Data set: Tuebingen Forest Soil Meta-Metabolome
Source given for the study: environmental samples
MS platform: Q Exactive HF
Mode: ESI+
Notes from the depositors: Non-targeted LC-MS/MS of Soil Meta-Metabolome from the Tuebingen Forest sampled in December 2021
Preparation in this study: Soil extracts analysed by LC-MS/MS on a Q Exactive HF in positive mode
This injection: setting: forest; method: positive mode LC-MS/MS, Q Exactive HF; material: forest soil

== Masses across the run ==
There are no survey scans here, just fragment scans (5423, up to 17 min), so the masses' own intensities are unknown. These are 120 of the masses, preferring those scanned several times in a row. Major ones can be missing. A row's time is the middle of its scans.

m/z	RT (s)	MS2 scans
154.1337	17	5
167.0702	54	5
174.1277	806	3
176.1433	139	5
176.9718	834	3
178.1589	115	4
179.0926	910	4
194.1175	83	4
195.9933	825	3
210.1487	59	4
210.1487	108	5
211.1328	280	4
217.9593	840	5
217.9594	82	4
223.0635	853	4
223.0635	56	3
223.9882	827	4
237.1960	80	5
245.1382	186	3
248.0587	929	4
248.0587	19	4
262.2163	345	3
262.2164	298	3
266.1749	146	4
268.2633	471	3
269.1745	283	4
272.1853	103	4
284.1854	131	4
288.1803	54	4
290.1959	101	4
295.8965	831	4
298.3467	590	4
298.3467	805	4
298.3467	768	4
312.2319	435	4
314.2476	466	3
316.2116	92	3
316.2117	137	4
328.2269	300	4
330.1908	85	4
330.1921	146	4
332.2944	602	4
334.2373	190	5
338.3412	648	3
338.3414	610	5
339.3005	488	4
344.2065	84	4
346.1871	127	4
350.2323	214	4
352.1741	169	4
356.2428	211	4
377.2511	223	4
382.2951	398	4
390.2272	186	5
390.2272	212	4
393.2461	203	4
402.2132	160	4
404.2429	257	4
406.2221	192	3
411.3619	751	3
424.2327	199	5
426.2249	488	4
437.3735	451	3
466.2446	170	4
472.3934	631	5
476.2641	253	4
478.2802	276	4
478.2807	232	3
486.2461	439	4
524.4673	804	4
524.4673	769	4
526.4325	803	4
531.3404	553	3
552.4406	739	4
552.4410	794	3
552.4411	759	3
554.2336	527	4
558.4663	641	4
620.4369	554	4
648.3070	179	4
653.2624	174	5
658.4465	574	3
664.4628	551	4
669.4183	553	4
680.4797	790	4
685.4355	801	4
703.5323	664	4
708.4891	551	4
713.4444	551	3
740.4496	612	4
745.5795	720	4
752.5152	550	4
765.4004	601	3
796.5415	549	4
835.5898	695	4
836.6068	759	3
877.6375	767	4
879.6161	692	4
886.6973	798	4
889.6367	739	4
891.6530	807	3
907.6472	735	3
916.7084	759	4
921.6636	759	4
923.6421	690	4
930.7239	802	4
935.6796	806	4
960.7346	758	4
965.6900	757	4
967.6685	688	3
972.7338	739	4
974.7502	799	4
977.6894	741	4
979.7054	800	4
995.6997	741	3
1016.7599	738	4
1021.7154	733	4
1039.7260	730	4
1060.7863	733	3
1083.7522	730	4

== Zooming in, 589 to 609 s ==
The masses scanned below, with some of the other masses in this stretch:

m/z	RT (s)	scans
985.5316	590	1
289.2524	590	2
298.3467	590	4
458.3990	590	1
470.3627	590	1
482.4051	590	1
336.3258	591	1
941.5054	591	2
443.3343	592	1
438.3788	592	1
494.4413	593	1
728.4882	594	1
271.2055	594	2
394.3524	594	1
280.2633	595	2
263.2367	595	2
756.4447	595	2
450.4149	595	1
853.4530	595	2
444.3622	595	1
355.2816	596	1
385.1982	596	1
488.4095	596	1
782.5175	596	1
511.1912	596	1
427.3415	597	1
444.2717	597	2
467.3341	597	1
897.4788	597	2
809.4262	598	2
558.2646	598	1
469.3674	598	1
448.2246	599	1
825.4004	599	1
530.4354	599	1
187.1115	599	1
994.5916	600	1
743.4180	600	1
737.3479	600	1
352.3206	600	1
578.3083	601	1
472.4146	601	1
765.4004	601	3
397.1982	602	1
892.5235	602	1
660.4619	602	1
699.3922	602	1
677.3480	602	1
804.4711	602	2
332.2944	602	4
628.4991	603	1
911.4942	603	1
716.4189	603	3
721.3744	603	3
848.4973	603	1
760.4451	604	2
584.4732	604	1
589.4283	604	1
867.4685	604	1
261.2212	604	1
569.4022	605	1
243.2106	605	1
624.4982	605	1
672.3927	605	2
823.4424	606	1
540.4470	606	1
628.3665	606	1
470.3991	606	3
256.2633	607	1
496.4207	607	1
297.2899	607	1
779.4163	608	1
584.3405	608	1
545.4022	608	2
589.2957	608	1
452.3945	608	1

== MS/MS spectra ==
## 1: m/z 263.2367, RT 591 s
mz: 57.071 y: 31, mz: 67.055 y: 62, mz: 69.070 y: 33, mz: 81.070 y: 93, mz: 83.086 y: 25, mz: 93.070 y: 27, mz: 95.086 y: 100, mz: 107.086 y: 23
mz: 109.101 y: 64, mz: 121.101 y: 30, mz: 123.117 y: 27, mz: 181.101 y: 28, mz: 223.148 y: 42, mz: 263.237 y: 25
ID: The ion is C18H31O+. Estimated probability 1.00.
Annotated peaks:
- 57.071 = C4H9+
- 67.055 = C5H7+ loss of C13H24O
- 69.070 = C5H9+ loss of C13H22O
- 81.070 = C6H9+ loss of C12H22O
- 83.086 = C6H11+ loss of C12H20O
- 93.070 = C7H9+ loss of C11H22O
- 95.086 = C7H11+ loss of C11H20O
- 107.086 = C8H11+ loss of C10H20O
- 109.101 = C8H13+ loss of C10H18O
- 263.237 = precursor

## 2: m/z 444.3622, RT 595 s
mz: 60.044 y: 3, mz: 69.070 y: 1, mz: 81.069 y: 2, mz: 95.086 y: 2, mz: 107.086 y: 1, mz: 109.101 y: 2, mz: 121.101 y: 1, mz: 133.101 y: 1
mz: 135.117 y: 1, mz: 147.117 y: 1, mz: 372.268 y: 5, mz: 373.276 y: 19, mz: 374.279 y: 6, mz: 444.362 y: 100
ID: By mass alone: 109.101 C8H13+, 107.086 C8H11+, 95.086 C7H11+, 69.070 C5H9+, 60.044 C2H6NO+.

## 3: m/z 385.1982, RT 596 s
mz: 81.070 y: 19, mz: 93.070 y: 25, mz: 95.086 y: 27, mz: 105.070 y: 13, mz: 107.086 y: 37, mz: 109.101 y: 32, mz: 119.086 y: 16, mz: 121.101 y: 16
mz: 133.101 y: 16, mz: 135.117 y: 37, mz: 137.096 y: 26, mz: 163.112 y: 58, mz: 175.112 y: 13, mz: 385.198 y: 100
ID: C21H30NaO5+; most likely C21H30O5 as [M+Na]+. No structure assigned. Estimated probability 0.94.
Annotated peaks:
- 81.070 = C6H9+
- 93.070 = C7H9+
- 95.086 = C7H11+
- 105.070 = C8H9+
- 107.086 = C8H11+
- 109.101 = C8H13+
- 119.086 = C9H11+
- 137.096 = C9H13O+
- 163.112 = C11H15O+
- 175.112 = C12H15O+
- 385.198 = precursor

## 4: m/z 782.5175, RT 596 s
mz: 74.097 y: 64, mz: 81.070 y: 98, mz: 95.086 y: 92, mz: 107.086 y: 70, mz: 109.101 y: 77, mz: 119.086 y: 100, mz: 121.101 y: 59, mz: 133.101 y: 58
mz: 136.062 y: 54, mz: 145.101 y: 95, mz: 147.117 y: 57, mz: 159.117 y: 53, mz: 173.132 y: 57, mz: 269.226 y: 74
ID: By mass alone: 119.086 C9H11+, 109.101 C8H13+, 107.086 C8H11+, 95.086 C7H11+, 81.070 C6H9+.

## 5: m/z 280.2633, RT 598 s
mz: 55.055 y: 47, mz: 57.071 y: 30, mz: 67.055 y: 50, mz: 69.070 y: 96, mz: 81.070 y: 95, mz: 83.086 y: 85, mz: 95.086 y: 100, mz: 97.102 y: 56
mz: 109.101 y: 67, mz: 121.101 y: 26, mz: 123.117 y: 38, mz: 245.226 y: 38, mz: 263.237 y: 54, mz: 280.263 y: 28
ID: Tentatively the lipid FA 18:2 amide (C18H33NO, [M+H]+). Estimated probability 0.66.
Annotated peaks:
- 55.055 = C4H7+
- 57.071 = C4H9+
- 67.055 = C5H7+
- 69.070 = C5H9+
- 81.070 = C6H9+ loss of C12H25NO
- 83.086 = C6H11+ loss of C12H23NO
- 95.086 = C7H11+ loss of C11H23NO
- 97.102 = C7H13+ loss of C11H21NO
- 109.101 = C8H13+ loss of C10H21NO
- 245.226 = C18H29+ loss of H2O + NH3
- 263.237 = C18H31O+ loss of NH3
- 280.263 = precursor

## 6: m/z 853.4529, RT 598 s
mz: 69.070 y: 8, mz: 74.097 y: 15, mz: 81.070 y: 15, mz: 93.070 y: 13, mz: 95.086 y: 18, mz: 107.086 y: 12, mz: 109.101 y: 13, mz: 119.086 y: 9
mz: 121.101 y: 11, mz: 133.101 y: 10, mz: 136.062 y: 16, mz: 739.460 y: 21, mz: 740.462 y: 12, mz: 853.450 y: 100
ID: By mass alone: 119.086 C9H11+, 109.101 C8H13+, 107.086 C8H11+, 95.086 C7H11+, 93.070 C7H9+, 81.070 C6H9+, 69.070 C5H9+.

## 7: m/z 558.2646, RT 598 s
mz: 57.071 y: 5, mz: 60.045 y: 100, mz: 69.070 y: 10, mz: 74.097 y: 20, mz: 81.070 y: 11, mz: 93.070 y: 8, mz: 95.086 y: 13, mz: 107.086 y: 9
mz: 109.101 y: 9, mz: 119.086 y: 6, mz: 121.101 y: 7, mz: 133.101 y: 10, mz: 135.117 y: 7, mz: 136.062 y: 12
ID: By mass alone: 119.086 C9H11+, 109.101 C8H13+, 107.086 C8H11+, 95.086 C7H11+, 93.070 C7H9+, 81.070 C6H9+.

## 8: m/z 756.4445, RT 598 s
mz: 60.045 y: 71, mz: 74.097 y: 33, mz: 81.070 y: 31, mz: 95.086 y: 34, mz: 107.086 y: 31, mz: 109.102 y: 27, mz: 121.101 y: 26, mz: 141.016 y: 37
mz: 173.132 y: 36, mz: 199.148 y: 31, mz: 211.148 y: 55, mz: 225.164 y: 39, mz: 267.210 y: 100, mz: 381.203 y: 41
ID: By mass alone: 109.102 C8H13+, 107.086 C8H11+, 95.086 C7H11+, 81.070 C6H9+.

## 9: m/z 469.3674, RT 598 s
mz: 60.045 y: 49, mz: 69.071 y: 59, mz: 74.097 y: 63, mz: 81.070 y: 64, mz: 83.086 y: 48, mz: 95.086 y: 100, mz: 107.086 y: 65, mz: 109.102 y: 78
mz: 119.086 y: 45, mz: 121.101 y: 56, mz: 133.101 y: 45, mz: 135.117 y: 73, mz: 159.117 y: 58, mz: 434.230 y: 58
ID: The ion is C31H49O3+. Estimated probability 1.00.
Annotated peaks:
- 69.071 = C5H9+
- 81.070 = C6H9+
- 83.086 = C6H11+
- 95.086 = C7H11+
- 107.086 = C8H11+
- 109.102 = C8H13+
- 119.086 = C9H11+

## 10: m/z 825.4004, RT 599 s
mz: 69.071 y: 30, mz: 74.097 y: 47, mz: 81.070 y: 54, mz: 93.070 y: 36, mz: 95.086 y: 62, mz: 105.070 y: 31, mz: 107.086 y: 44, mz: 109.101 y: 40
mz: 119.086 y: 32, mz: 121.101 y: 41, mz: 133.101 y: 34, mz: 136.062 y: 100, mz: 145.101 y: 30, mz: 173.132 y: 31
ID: By mass alone: 119.086 C9H11+, 109.101 C8H13+, 107.086 C8H11+, 105.070 C8H9+, 95.086 C7H11+, 93.070 C7H9+, 81.070 C6H9+, 74.097 C4H12N+.

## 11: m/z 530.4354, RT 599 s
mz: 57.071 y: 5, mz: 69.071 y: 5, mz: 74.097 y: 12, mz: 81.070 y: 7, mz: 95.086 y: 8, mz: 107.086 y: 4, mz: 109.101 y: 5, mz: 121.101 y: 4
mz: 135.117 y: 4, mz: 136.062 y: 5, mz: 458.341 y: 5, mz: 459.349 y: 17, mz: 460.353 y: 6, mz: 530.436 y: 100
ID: By mass alone: 109.101 C8H13+, 107.086 C8H11+, 95.086 C7H11+, 81.070 C6H9+.

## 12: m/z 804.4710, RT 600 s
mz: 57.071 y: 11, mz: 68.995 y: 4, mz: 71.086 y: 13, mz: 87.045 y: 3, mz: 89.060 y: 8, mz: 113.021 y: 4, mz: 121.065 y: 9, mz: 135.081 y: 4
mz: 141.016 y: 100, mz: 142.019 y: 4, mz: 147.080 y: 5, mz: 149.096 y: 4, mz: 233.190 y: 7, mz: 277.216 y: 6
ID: By mass alone: 147.080 C10H11O+, 121.065 C8H9O+, 89.060 C4H9O2+.

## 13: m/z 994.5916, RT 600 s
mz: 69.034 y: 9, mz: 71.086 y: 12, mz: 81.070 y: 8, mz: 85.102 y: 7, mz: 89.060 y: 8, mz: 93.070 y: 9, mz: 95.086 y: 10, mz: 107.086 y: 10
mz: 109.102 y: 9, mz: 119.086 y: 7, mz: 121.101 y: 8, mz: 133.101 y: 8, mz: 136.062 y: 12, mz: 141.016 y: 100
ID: By mass alone: 119.086 C9H11+, 109.102 C8H13+, 107.086 C8H11+, 95.086 C7H11+, 93.070 C7H9+, 89.060 C4H9O2+, 85.102 C6H13+, 81.070 C6H9+.

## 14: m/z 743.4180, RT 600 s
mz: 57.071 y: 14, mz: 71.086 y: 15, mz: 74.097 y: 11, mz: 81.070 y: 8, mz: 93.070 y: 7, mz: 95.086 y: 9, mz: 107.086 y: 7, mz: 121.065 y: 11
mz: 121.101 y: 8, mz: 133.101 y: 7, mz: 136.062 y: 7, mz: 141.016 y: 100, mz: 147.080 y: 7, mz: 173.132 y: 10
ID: By mass alone: 147.080 C10H11O+, 121.065 C8H9O+, 107.086 C8H11+, 95.086 C7H11+, 93.070 C7H9+, 81.070 C6H9+, 74.097 C4H12N+.

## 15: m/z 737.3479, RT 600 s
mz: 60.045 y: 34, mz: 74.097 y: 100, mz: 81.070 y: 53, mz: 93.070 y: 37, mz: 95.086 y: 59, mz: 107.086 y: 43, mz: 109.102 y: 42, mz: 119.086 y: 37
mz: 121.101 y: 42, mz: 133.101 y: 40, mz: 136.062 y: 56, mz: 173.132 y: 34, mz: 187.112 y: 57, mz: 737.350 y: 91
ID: By mass alone: 119.086 C9H11+, 109.102 C8H13+, 107.086 C8H11+, 95.086 C7H11+, 93.070 C7H9+, 81.070 C6H9+.

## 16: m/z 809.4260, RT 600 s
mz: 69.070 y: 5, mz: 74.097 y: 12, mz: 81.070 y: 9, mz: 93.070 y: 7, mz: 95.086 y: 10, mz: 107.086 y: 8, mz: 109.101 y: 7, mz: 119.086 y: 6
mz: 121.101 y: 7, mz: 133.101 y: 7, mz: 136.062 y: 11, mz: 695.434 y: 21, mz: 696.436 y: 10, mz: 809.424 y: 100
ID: By mass alone: 119.086 C9H11+, 109.101 C8H13+, 107.086 C8H11+, 95.086 C7H11+, 93.070 C7H9+, 81.070 C6H9+, 74.097 C4H12N+, 69.070 C5H9+.

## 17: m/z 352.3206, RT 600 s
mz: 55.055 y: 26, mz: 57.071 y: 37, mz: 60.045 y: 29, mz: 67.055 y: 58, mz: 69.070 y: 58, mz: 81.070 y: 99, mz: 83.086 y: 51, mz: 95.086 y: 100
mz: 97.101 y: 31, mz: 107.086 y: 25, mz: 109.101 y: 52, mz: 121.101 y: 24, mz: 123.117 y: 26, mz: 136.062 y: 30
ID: The ion is C22H42NO2+. Estimated probability 0.98.
Annotated peaks:
- 55.055 = C4H7+
- 57.071 = C4H9+
- 67.055 = C5H7+
- 69.070 = C5H9+
- 81.070 = C6H9+
- 83.086 = C6H11+
- 95.086 = C7H11+
- 97.101 = C7H13+
- 107.086 = C8H11+
- 109.101 = C8H13+

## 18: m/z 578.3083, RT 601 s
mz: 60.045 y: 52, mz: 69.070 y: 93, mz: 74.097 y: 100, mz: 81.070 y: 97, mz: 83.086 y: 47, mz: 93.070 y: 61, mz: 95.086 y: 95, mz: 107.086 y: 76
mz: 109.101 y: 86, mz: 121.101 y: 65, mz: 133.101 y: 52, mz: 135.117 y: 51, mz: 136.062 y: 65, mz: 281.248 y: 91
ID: By mass alone: 109.101 C8H13+, 107.086 C8H11+, 95.086 C7H11+, 93.070 C7H9+, 83.086 C6H11+, 81.070 C6H9+.

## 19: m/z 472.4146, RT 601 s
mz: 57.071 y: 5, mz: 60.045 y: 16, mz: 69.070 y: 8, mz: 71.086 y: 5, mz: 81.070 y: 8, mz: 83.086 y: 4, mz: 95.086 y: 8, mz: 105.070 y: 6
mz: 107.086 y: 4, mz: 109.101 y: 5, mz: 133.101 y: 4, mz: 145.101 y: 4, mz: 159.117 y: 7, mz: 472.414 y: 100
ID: The ion is C31H54NO2+. Estimated probability 0.97.
Annotated peaks:
- 57.071 = C4H9+
- 60.045 = C2H6NO+
- 69.070 = C5H9+
- 71.086 = C5H11+
- 81.070 = C6H9+
- 83.086 = C6H11+
- 95.086 = C7H11+
- 105.070 = C8H9+
- 107.086 = C8H11+
- 109.101 = C8H13+
- 472.414 = precursor

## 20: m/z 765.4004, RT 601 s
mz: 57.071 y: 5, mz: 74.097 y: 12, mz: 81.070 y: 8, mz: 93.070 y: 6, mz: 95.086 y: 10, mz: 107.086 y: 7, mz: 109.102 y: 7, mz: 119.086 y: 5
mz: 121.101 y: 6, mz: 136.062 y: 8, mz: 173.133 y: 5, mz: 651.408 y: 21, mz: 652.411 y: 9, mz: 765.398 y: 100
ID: By mass alone: 119.086 C9H11+, 109.102 C8H13+, 107.086 C8H11+, 95.086 C7H11+, 93.070 C7H9+, 81.070 C6H9+.

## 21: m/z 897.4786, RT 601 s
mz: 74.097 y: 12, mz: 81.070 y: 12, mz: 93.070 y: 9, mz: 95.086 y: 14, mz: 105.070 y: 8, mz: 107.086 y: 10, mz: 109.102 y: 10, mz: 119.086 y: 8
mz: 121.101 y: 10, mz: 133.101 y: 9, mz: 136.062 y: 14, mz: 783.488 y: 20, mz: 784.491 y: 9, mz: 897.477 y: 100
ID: By mass alone: 119.086 C9H11+, 109.102 C8H13+, 107.086 C8H11+, 105.070 C8H9+, 95.086 C7H11+, 93.070 C7H9+.

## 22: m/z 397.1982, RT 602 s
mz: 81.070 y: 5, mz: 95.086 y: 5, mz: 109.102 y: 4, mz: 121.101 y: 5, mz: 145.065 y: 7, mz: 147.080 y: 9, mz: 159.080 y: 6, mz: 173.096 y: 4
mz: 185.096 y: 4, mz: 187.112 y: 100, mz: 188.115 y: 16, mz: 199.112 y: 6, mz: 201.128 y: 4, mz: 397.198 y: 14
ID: Best ion formula, uncertain: C22H30NaO5+. Estimated probability 0.61.
Annotated peaks:
- 81.070 = C6H9+
- 95.086 = C7H11+
- 109.102 = C8H13+
- 145.065 = C10H9O+
- 147.080 = C10H11O+
- 159.080 = C11H11O+
- 173.096 = C12H13O+
- 185.096 = C13H13O+
- 187.112 = C13H15O+
- 199.112 = C14H15O+ loss of C8H15NaO4
- 201.128 = C14H17O+ loss of C8H13NaO4
- 397.198 = precursor

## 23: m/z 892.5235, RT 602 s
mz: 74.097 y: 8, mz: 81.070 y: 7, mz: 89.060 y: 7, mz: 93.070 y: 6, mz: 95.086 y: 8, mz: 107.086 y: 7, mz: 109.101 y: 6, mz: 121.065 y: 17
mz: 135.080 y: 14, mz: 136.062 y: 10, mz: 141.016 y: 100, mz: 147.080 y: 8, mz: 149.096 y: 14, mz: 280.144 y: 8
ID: By mass alone: 149.096 C10H13O+, 135.080 C9H11O+, 121.065 C8H9O+, 109.101 C8H13+, 107.086 C8H11+, 95.086 C7H11+, 93.070 C7H9+, 89.060 C4H9O2+, 81.070 C6H9+, 74.097 C4H12N+.

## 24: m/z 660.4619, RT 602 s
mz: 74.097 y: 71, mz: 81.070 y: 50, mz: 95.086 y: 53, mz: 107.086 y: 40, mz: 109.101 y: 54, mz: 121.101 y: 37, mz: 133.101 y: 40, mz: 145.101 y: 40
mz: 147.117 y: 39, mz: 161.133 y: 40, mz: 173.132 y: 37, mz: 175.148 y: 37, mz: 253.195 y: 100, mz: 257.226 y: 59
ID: Best ion formula, uncertain: C42H62NO5+. This ion alone may not settle the call. Estimated probability 0.63.
Annotated peaks:
- 74.097 = C4H12N+
- 81.070 = C6H9+
- 95.086 = C7H11+
- 107.086 = C8H11+
- 109.101 = C8H13+
- 161.133 = C12H17+
- 175.148 = C13H19+
- 253.195 = C19H25+
- 257.226 = C19H29+

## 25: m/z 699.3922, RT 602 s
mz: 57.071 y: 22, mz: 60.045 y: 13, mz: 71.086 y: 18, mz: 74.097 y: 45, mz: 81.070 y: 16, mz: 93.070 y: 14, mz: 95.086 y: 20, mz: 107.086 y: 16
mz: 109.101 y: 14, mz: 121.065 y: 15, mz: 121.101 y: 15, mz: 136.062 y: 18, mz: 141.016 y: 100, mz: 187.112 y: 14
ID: By mass alone: 121.065 C8H9O+, 109.101 C8H13+, 107.086 C8H11+, 95.086 C7H11+, 93.070 C7H9+, 81.070 C6H9+.

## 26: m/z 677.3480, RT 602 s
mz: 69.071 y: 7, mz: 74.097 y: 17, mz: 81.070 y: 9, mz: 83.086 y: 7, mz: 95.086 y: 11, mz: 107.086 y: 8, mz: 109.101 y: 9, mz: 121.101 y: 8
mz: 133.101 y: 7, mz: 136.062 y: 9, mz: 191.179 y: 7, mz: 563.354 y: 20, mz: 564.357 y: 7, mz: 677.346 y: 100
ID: Ranked ion formulas (unconfirmed): C31H53N2O14+, score 0.18. By mass alone: 109.101 C8H13+, 107.086 C8H11+, 95.086 C7H11+, 83.086 C6H11+, 81.070 C6H9+, 74.097 C4H12N+.

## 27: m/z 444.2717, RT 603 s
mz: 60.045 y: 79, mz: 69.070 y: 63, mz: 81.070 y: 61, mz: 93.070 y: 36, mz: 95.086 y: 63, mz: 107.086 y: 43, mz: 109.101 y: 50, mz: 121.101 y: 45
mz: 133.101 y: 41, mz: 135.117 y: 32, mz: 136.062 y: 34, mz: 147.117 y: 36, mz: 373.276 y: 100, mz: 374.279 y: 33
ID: Best ion formula, uncertain: C24H39NNaO5+. This ion alone may not settle the call. Estimated probability 0.86.
Annotated peaks:
- 60.045 = C2H6NO+
- 69.070 = C5H9+
- 81.070 = C6H9+
- 93.070 = C7H9+
- 95.086 = C7H11+
- 107.086 = C8H11+
- 109.101 = C8H13+

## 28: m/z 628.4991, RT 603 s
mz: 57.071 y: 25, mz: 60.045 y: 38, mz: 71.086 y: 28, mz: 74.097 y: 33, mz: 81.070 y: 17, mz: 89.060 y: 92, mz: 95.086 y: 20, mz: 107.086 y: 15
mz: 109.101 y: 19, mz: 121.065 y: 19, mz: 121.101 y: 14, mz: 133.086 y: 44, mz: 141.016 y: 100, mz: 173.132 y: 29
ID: Best ion formula, uncertain: C32H70NO10+. Estimated probability 0.75.
Annotated peaks:
- 57.071 = C4H9+
- 71.086 = C5H11+
- 81.070 = C6H9+
- 89.060 = C4H9O2+
- 95.086 = C7H11+
- 107.086 = C8H11+
- 109.101 = C8H13+
- 121.065 = C8H9O+

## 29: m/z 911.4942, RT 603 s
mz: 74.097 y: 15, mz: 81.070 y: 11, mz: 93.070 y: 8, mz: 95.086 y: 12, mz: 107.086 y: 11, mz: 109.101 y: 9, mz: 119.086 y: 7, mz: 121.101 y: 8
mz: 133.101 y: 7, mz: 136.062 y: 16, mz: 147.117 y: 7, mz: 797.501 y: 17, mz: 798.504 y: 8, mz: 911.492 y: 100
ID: By mass alone: 119.086 C9H11+, 109.101 C8H13+, 107.086 C8H11+, 95.086 C7H11+, 93.070 C7H9+, 81.070 C6H9+, 74.097 C4H12N+.

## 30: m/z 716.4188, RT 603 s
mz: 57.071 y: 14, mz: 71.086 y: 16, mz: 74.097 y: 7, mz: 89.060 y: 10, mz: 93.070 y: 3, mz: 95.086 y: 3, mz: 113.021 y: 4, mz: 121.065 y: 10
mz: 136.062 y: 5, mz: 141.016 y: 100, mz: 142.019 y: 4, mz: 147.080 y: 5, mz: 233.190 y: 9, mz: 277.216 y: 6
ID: By mass alone: 121.065 C8H9O+, 89.060 C4H9O2+.

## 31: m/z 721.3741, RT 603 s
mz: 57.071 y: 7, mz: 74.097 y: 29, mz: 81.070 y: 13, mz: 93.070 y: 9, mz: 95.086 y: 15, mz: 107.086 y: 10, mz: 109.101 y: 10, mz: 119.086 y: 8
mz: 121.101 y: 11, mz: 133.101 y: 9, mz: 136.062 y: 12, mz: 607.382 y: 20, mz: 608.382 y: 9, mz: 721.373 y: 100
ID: By mass alone: 119.086 C9H11+, 109.101 C8H13+, 107.086 C8H11+, 95.086 C7H11+, 93.070 C7H9+, 81.070 C6H9+, 74.097 C4H12N+.

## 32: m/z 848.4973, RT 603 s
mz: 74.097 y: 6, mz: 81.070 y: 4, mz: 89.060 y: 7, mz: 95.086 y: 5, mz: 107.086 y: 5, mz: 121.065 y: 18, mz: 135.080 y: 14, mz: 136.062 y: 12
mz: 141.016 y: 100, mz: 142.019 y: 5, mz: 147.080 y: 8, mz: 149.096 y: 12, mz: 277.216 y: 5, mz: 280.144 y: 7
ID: By mass alone: 149.096 C10H13O+, 135.080 C9H11O+, 121.065 C8H9O+, 95.086 C7H11+, 89.060 C4H9O2+.

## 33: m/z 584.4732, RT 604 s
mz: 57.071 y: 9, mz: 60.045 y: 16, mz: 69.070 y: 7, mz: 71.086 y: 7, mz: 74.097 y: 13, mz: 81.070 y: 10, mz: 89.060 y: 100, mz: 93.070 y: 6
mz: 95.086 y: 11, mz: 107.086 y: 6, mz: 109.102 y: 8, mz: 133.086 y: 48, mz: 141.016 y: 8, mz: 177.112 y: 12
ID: Tentatively CCCCCCCCCCCCCCOCCOCCOCCOCCOCCOCCOCCOCCO or a related isomer (C30H62O9, [M+NH4]+). Estimated probability 0.59. Class: Organooxygen compounds.
Annotated peaks:
- 57.071 = C4H9+
- 69.070 = C5H9+
- 71.086 = C5H11+
- 81.070 = C6H9+
- 89.060 = C4H9O2+
- 93.070 = C7H9+
- 95.086 = C7H11+
- 107.086 = C8H11+
- 109.102 = C8H13+
- 177.112 = C8H17O4+

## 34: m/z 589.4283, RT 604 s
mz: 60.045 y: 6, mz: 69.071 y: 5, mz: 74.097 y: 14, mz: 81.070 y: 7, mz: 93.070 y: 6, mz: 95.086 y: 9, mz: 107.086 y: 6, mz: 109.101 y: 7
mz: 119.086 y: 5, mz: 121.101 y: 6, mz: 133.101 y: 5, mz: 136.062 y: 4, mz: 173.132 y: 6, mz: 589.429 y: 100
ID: Elutes with scan 33, and together they fit one molecule, C30H62O9, as [M+NH4]+ there and [M+Na]+ here. That would make the ion C30H62NaO9+.
Annotated peaks:
- 69.071 = C5H9+
- 81.070 = C6H9+
- 93.070 = C7H9+
- 95.086 = C7H11+
- 107.086 = C8H11+
- 109.101 = C8H13+
- 119.086 = C9H11+
- 589.429 = precursor

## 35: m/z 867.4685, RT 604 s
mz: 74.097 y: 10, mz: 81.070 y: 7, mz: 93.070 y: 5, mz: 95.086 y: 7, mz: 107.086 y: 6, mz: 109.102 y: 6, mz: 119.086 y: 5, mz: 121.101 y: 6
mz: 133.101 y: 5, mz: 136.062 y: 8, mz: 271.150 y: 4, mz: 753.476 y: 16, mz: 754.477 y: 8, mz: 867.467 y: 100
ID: By mass alone: 119.086 C9H11+, 109.102 C8H13+, 107.086 C8H11+, 95.086 C7H11+, 93.070 C7H9+, 81.070 C6H9+, 74.097 C4H12N+.

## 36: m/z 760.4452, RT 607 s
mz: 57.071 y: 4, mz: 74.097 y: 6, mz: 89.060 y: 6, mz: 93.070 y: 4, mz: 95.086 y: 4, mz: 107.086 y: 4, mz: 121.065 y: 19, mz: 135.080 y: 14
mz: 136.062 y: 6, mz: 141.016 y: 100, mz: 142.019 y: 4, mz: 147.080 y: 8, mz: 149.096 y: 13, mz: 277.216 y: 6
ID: By mass alone: 149.096 C10H13O+, 135.080 C9H11O+, 121.065 C8H9O+, 89.060 C4H9O2+, 74.097 C4H12N+.

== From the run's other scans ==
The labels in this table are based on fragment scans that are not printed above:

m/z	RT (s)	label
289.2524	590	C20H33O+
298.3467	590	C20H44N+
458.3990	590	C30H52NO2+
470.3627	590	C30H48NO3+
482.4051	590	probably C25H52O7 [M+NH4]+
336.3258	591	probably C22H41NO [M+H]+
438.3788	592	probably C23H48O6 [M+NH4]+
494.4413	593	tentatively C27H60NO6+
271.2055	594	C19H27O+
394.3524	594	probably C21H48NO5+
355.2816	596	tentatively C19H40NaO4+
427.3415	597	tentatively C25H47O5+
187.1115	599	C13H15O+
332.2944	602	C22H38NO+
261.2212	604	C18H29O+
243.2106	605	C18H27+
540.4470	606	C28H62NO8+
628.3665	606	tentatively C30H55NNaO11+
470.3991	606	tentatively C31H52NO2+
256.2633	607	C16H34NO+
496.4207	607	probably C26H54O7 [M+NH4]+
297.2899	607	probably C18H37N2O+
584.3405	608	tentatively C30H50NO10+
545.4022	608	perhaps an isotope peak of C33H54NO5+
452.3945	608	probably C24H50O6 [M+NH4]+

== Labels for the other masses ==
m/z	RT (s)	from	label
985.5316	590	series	likely an ethoxylated polymer, in a series 44.026 Da apart in neutral mass
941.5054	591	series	likely an ethoxylated polymer, in a series 44.026 Da apart in neutral mass
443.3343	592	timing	probably [M+Na]+ of the molecule that gives 438.3788 (C23H48O6)
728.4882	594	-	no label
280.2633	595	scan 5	tentatively FA 18:2 amide, C18H33NO [M+H]+
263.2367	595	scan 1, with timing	probably [M+H-NH3]+ of the molecule that gives 280.2633 (tentatively FA 18:2 amide)
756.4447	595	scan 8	no label
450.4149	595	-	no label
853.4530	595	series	likely an ethoxylated polymer, in a series 44.026 Da apart in neutral mass
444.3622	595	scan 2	no label
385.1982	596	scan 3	probably C21H30O5 [M+Na]+
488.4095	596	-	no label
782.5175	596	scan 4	no label
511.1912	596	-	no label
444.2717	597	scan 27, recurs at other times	tentatively C24H39NNaO5+ (perhaps background, or a peak's tail)
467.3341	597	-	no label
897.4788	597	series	likely an ethoxylated polymer, in a series 44.026 Da apart in neutral mass
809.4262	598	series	likely an ethoxylated polymer, in a series 44.026 Da apart in neutral mass
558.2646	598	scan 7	no label
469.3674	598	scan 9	C31H49O3+
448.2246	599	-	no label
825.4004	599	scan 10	no label
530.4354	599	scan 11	no label
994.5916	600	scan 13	no label
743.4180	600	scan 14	no label
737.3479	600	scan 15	no label
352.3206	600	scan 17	C22H42NO2+
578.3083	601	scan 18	no label
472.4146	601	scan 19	C31H54NO2+
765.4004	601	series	likely an ethoxylated polymer, in a series 44.026 Da apart in neutral mass
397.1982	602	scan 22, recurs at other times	tentatively C22H30NaO5+ (perhaps background, or a peak's tail)
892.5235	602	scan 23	no label
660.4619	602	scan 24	tentatively C42H62NO5+
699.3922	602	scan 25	no label
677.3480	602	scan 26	no label
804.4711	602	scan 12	no label
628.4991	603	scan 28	tentatively C32H70NO10+
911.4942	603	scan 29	no label
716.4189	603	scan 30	no label
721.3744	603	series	likely an ethoxylated polymer, in a series 44.026 Da apart in neutral mass
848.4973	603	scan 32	no label
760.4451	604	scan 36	no label
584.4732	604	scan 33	tentatively CCCCCCCCCCCCCCOCCOCCOCCOCCOCCOCCOCCOCCO or an isomer, C30H62O9 [M+NH4]+, usually a lab contaminant
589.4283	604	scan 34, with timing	probably [M+Na]+ of the molecule that gives 584.4732 (tentatively CCCCCCCCCCCCCCOCCOCCOCCOCCOCCOCCOCCOCCO or an isomer), usually a lab contaminant
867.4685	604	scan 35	no label
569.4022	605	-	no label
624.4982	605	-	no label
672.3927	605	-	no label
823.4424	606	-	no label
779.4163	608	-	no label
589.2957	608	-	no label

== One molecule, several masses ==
- At 592 s, 2 masses probably come from one molecule, C23H48O6: 438.3788 [M+NH4]+ and 443.3343 [M+Na]+.
- At 595 s, 2 masses probably come from one molecule, tentatively FA 18:2 amide (C18H33NO): 280.2633 [M+H]+ and 263.2367 [M+H-NH3]+.
- At 604 s, 2 masses probably come from one molecule, tentatively CCCCCCCCCCCCCCOCCOCCOCCOCCOCCOCCOCCOCCO or an isomer (C30H62O9), usually a lab contaminant: 584.4732 [M+NH4]+ and 589.4283 [M+Na]+.